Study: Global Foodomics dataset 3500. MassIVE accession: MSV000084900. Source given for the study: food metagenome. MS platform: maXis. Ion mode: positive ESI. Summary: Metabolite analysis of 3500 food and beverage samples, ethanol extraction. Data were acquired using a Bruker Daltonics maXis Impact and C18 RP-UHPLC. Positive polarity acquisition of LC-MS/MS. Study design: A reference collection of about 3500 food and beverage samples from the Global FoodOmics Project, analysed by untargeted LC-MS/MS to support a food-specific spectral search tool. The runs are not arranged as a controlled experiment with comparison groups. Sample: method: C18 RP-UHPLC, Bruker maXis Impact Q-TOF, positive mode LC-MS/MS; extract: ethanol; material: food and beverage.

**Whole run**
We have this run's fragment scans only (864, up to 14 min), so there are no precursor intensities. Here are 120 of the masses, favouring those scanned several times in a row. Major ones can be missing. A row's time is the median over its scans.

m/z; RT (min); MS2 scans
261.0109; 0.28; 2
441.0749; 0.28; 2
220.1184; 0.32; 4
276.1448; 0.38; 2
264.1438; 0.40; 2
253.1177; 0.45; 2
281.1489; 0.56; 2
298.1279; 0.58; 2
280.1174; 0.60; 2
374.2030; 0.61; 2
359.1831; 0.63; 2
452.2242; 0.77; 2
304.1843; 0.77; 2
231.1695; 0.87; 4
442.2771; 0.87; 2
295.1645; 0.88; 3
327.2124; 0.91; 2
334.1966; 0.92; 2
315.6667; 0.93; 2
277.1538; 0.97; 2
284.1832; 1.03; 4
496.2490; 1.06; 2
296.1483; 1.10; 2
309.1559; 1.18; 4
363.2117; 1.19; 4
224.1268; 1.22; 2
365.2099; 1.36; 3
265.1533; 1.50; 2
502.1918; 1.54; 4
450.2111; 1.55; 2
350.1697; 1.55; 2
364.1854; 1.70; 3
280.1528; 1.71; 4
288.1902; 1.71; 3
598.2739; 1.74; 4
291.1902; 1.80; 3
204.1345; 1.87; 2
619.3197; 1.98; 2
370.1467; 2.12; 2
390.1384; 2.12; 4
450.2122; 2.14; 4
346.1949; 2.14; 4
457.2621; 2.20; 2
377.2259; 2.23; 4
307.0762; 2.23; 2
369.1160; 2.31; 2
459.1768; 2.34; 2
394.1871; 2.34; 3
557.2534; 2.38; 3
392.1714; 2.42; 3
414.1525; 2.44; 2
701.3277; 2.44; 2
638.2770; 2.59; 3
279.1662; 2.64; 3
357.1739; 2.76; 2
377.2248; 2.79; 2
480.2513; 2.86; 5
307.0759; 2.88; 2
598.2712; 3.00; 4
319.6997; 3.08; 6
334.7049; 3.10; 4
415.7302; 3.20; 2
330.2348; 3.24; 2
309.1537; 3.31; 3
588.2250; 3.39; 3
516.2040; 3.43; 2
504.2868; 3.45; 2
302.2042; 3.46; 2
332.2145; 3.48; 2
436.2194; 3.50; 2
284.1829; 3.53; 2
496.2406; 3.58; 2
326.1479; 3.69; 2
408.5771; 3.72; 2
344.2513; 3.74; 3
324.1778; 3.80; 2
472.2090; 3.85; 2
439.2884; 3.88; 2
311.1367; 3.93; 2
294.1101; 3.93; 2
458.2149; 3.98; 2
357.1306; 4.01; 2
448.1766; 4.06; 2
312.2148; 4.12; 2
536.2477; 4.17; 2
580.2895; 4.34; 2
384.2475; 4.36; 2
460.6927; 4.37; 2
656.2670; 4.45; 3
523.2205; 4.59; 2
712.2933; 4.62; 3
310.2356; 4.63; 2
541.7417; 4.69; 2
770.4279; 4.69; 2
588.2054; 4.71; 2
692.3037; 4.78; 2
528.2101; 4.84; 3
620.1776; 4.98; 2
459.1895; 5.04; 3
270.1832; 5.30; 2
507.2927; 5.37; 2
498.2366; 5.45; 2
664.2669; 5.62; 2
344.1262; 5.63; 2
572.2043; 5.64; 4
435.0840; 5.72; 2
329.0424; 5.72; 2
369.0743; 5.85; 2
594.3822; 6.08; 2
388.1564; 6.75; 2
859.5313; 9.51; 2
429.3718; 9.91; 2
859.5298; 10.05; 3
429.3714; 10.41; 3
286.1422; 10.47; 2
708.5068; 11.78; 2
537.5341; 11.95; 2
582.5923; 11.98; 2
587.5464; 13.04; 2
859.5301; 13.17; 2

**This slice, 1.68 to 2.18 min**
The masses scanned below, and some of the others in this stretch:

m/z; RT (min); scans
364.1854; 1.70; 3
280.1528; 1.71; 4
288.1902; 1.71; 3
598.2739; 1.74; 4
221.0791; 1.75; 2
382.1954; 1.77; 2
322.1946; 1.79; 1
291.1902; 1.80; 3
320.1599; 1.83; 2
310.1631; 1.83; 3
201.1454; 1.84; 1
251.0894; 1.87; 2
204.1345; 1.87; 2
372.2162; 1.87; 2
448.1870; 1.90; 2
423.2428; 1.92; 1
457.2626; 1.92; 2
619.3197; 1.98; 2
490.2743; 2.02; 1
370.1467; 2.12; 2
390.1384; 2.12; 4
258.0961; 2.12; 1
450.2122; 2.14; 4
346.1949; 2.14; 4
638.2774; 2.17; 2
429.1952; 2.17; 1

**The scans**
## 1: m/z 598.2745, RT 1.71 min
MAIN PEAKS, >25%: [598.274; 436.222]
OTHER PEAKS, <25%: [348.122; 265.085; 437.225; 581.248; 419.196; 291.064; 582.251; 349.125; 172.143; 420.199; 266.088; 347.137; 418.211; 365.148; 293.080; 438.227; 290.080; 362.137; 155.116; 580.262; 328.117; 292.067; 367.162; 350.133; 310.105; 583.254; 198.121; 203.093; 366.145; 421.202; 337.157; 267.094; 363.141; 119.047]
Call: [M+H]+ of C31H39N3O9; a weak lead is O=C1C=Cc2ccc(OC3OC(CO)C(O)C(O)C3O)c(c2)Oc2ccc(cc2)C=CC(=O)NCCCNCCCCN1 or something close to it. Class: Organooxygen compounds.
Ranked candidates for C31H39N3O9 [M+H]+: O=C1C=Cc2ccc(OC3OC(CO)C(O)C(O)C3O)c(c2)Oc2ccc(cc2)C=CC(=O)NCCCNCCCCN1 (28%); O=C1C=Cc2ccc(cc2)Oc2cc(ccc2OC2OC(CO)C(O)C(O)C2O)C=CC(=O)NCCCNCCCCN1 (in silico) (6%); not listed (66%)
Peak formulas, by exact mass: 172.143 C8H18N3O+; 265.085 C17H13O3+; 290.080 C18H12NO3+; 291.064 C18H11O4+; 293.080 C18H13O4+; 347.137 C21H19N2O3+; 348.122 C21H18NO4+; 365.148 C21H21N2O4+; 418.211 C25H28N3O3+; 436.222 C25H30N3O4+; 581.248 C31H37N2O9+ loss of NH3; 598.274 C31H40N3O9+ (precursor)

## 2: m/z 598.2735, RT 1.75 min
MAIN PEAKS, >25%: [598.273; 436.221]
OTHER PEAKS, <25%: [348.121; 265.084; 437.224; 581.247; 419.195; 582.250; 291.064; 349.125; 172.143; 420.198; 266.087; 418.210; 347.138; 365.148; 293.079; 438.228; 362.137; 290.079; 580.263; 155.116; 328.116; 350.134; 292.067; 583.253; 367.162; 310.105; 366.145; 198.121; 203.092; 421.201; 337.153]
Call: [M+H]+ of C31H39N3O9; a weak lead is O=C1C=Cc2ccc(OC3OC(CO)C(O)C(O)C3O)c(c2)Oc2ccc(cc2)C=CC(=O)NCCCNCCCCN1 or something close to it.
Ranked candidates for C31H39N3O9 [M+H]+: O=C1C=Cc2ccc(OC3OC(CO)C(O)C(O)C3O)c(c2)Oc2ccc(cc2)C=CC(=O)NCCCNCCCCN1 (28%); O=C1C=Cc2ccc(cc2)Oc2cc(ccc2OC2OC(CO)C(O)C(O)C2O)C=CC(=O)NCCCNCCCCN1 (in silico) (6%); not listed (66%)
Peak formulas, by exact mass: 172.143 C8H18N3O+; 265.084 C17H13O3+; 291.064 C18H11O4+; 293.079 C18H13O4+; 347.138 C21H19N2O3+; 348.121 C21H18NO4+; 365.148 C21H21N2O4+; 418.210 C25H28N3O3+; 436.221 C25H30N3O4+; 581.247 C31H37N2O9+ loss of NH3; 598.273 C31H40N3O9+ (precursor)

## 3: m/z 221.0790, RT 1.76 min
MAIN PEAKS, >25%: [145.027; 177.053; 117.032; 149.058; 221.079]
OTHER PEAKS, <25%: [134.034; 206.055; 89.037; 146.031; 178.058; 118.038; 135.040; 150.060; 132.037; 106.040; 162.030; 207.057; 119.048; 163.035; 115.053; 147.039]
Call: The ion is C12H13O4+. Class: Cinnamic acids and derivatives.
Peak formulas, by exact mass: 89.037 C7H5+; 117.032 C8H5O+; 145.027 C9H5O2+ loss of C3H8O2; 149.058 C9H9O2+ loss of C3H4O2; 177.053 C10H9O3+ loss of C2H4O; 221.079 C12H13O4+ (precursor)

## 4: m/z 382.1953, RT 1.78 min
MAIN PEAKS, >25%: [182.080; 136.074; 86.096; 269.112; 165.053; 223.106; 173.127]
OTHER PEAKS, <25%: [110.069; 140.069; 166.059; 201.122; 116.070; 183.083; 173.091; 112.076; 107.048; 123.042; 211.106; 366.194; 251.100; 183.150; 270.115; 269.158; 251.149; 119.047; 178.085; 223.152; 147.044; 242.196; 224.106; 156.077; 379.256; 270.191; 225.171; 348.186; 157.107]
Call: C18H28N3O6+; most likely C18H27N3O6 as [M+H]+. No structure assigned.
Ranked candidates for C18H27N3O6 [M+H]+: Leu-Ser-Tyr, CC(C)CC(N)C(=O)NC(CO)C(=O)NC(Cc1ccc(O)cc1)C(=O)O (14%); Ile-Ser-Tyr, CCC(C)C(N)C(=O)NC(CO)C(=O)NC(Cc1ccc(O)cc1)C(=O)O (8%); not listed (78%)
Peak formulas, by exact mass: 86.096 C5H12N+; 107.048 C7H7O+; 112.076 C6H10NO+; 116.070 C5H10NO2+; 119.047 C8H7O+; 123.042 C7H7O2+; 136.074 C8H10NO+; 140.069 C7H10NO2+; 147.044 C9H7O2+; 165.053 C9H9O3+; 173.091 C7H13N2O3+; 173.127 C8H17N2O2+; 178.085 C10H12NO2+; 182.080 C9H12NO3+; 201.122 C9H17N2O3+; 211.106 C10H15N2O3+; 223.106 C11H15N2O3+; 223.152 C10H23O5+; 224.106 C15H14NO+; 251.100 C12H15N2O4+; 269.112 C12H17N2O5+

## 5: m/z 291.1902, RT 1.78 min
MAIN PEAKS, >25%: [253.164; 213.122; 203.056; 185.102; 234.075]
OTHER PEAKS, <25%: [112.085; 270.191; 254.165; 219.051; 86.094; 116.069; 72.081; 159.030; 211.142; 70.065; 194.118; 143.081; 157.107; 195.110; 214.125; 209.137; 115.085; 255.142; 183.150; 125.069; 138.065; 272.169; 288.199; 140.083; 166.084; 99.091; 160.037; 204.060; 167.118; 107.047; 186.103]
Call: Small ions: 116.069 C5H10NO2+, 115.085 C5H11N2O+, 72.081 C4H10N+, 70.065 C4H8N+.

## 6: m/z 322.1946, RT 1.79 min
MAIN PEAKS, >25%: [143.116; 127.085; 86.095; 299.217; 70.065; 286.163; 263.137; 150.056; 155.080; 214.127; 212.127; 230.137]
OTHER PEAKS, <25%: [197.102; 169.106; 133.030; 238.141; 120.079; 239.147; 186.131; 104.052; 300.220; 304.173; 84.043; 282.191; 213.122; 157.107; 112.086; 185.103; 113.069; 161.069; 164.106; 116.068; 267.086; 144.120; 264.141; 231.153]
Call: Small ions: 86.095 C5H12N+, 84.043 C4H6NO+, 70.065 C4H8N+.

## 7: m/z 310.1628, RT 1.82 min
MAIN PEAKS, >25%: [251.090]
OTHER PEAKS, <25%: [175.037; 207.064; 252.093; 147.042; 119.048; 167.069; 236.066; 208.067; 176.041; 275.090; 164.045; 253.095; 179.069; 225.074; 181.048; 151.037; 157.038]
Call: [M]+ of Sinapine (C16H24NO5); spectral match. COc1cc(C=CC(=O)OCC[N+](C)(C)C)cc(OC)c1O A positional isomer or stereoisomer could give the same spectrum.
Peak formulas, by exact mass: 119.048 C8H7O+; 147.042 C9H7O2+ coumaroyl acylium; 151.037 C8H7O3+; 179.069 C10H11O3+; 207.064 C11H11O4+; 251.090 C13H15O5+ loss of C3H9N

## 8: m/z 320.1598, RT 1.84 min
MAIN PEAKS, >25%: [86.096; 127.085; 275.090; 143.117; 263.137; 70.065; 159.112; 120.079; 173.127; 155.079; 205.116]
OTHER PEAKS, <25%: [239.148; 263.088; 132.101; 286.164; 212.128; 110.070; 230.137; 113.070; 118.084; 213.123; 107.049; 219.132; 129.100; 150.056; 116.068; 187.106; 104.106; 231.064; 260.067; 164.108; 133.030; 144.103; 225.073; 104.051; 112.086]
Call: Small ions: 113.070 C5H9N2O+, 104.106 C5H14NO+, 86.096 C5H12N+, 70.065 C4H8N+.

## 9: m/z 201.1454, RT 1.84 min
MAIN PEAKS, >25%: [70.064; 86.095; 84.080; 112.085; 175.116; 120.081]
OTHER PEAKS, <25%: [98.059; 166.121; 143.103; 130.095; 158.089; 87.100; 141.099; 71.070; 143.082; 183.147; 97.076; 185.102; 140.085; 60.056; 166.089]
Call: Not annotated.

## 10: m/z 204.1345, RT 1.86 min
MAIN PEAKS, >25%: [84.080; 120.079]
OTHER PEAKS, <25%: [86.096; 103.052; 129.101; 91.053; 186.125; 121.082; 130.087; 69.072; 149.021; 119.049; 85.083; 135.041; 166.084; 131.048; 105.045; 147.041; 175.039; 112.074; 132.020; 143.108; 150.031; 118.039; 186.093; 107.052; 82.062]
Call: C8H18N3O3+; most likely C8H17N3O3 as [M+H]+. No structure assigned. Class: Carboxylic acids and derivatives.
Peak formulas, by exact mass: 84.080 C5H10N+; 86.096 C5H12N+; 91.053 C7H7+; 129.101 C6H13N2O+ loss of C2H5NO2

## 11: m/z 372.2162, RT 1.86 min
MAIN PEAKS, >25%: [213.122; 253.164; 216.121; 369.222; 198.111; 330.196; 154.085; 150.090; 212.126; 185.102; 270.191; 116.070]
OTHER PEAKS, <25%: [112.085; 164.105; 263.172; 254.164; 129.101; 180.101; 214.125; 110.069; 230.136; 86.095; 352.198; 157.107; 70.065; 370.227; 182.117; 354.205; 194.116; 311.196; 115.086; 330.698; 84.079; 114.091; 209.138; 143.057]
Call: Losses from the precursor: H2O to 354.205. Small ions: 116.070 C5H10NO2+, 115.086 C5H11N2O+, 86.095 C5H12N+, 84.079 C5H10N+, 70.065 C4H8N+.

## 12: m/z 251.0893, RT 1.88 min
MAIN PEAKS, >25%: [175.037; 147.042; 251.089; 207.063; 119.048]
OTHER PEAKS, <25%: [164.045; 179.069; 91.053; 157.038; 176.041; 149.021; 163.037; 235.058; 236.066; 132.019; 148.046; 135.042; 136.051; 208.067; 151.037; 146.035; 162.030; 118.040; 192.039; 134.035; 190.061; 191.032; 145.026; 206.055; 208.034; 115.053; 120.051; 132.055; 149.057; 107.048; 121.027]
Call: The ion is C13H15O5+. Class: Cinnamic acids and derivatives.
Peak formulas, by exact mass: 91.053 C7H7+; 119.048 C8H7O+; 135.042 C8H7O2+; 147.042 C9H7O2+; 149.021 C8H5O3+; 151.037 C8H7O3+; 163.037 C9H7O3+ loss of C4H8O2; 175.037 C10H7O3+ loss of C3H8O2; 179.069 C10H11O3+ loss of C3H4O2; 207.063 C11H11O4+ loss of C2H4O; 235.058 C12H11O5+ loss of CH4; 251.089 C13H15O5+ (precursor)

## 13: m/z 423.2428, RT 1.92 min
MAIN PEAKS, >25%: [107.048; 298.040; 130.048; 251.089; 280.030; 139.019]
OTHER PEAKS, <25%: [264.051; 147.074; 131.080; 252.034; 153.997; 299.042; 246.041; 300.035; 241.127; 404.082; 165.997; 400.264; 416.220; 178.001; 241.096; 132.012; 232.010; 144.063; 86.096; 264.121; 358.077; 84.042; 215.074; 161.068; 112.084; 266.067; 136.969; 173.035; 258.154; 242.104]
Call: Small ions: 147.074 C5H11N2O3+, 131.080 C5H11N2O2+, 86.096 C5H12N+.

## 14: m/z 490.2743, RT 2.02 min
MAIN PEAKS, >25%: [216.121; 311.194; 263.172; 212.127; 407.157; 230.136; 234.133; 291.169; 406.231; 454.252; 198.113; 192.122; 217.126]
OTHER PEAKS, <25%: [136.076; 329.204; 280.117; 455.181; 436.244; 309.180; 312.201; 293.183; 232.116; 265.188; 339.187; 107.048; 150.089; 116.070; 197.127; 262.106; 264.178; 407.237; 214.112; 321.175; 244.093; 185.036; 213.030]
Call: Losses from the precursor: 2 H2O to 454.252, 3 H2O to 436.244. Small ions: 136.076 C8H10NO+, 116.070 C5H10NO2+.

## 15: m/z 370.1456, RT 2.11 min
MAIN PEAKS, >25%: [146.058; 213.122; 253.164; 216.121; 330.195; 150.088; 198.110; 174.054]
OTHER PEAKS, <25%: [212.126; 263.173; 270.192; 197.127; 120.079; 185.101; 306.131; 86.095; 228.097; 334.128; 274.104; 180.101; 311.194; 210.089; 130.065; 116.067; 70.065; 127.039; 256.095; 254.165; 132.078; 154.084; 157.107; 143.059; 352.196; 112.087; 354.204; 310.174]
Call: Ranked ion formulas (unconfirmed): C15H25NNaO8+, score 0.17. Losses from the precursor: CH2O2 + H2O to 306.131. Small ions: 143.059 C9H7N2+, 130.065 C9H8N+, 86.095 C5H12N+, 70.065 C4H8N+.

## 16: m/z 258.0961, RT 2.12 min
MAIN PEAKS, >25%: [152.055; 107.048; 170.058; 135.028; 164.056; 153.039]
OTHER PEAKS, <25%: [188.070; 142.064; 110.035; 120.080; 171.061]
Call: [M+H]+ of C12H11N5O2; a weak lead is 2-[(4-hydroxyphenyl)methylamino]-1,7-dihydropurin-6-one, O=c1[nH]c(NCc2ccc(O)cc2)nc2nc[nH]c12 or something close to it. Class: Imidazopyrimidines.
Ranked candidates for C12H11N5O2 [M+H]+: 2-[(4-hydroxyphenyl)methylamino]-1,7-dihydropurin-6-one, O=c1[nH]c(NCc2ccc(O)cc2)nc2nc[nH]c12 (29%); not listed (71%)
Peak formulas, by exact mass: 107.048 C7H7O+; 135.028 C5H3N4O+; 142.064 C10H8N+; 152.055 C5H6N5O+; 153.039 C5H5N4O2+; 164.056 C6H6N5O+ loss of C6H6O

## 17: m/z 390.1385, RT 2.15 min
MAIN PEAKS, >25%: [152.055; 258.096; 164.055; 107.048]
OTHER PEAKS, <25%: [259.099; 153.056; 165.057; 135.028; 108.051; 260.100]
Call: [M+H]+ of C17H19N5O6; best candidate, uncertain: O=c1[nH]c(NCc2ccc(O)cc2)nc2c1ncn2C1OC(CO)C(O)C1O.
Ranked candidates for C17H19N5O6 [M+H]+: O=c1[nH]c(NCc2ccc(O)cc2)nc2c1ncn2C1OC(CO)C(O)C1O (68%); not listed (32%)
Peak formulas, by exact mass: 107.048 C7H7O+; 258.096 C12H12N5O2+

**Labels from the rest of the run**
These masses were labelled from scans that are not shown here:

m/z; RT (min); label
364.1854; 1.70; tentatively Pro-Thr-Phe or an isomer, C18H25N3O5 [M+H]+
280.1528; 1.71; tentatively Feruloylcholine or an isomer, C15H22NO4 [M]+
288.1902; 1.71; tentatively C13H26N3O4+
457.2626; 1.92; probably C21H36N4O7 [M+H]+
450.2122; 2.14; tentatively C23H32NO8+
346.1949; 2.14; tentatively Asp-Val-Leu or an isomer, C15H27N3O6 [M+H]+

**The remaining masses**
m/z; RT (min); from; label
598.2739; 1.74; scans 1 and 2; tentatively O=C1C=Cc2ccc(OC3OC(CO)C(O)C(O)C3O)c(c2)Oc2ccc(cc2)C=CC(=O)NCCCNCCCCN1 or an isomer, C31H39N3O9 [M+H]+
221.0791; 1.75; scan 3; C12H13O4+
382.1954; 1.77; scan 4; probably C18H27N3O6 [M+H]+
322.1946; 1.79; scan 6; unassigned
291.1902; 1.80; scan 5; unassigned
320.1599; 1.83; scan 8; unassigned
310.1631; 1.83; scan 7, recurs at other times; putatively Sinapine, C16H24NO5 [M]+ (perhaps background, or a peak's tail)
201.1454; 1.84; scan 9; unassigned
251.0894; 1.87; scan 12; C13H15O5+
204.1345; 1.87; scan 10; probably C8H17N3O3 [M+H]+
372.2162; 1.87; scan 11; unassigned
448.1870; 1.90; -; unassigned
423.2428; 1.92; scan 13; unassigned
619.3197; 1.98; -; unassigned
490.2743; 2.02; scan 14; unassigned
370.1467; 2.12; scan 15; unassigned
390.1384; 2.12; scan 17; tentatively O=c1[nH]c(NCc2ccc(O)cc2)nc2c1ncn2C1OC(CO)C(O)C1O, C17H19N5O6 [M+H]+
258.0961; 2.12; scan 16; tentatively 2-[(4-hydroxyphenyl)methylamino]-1,7-dihydropurin-6-one or an isomer, C12H11N5O2 [M+H]+
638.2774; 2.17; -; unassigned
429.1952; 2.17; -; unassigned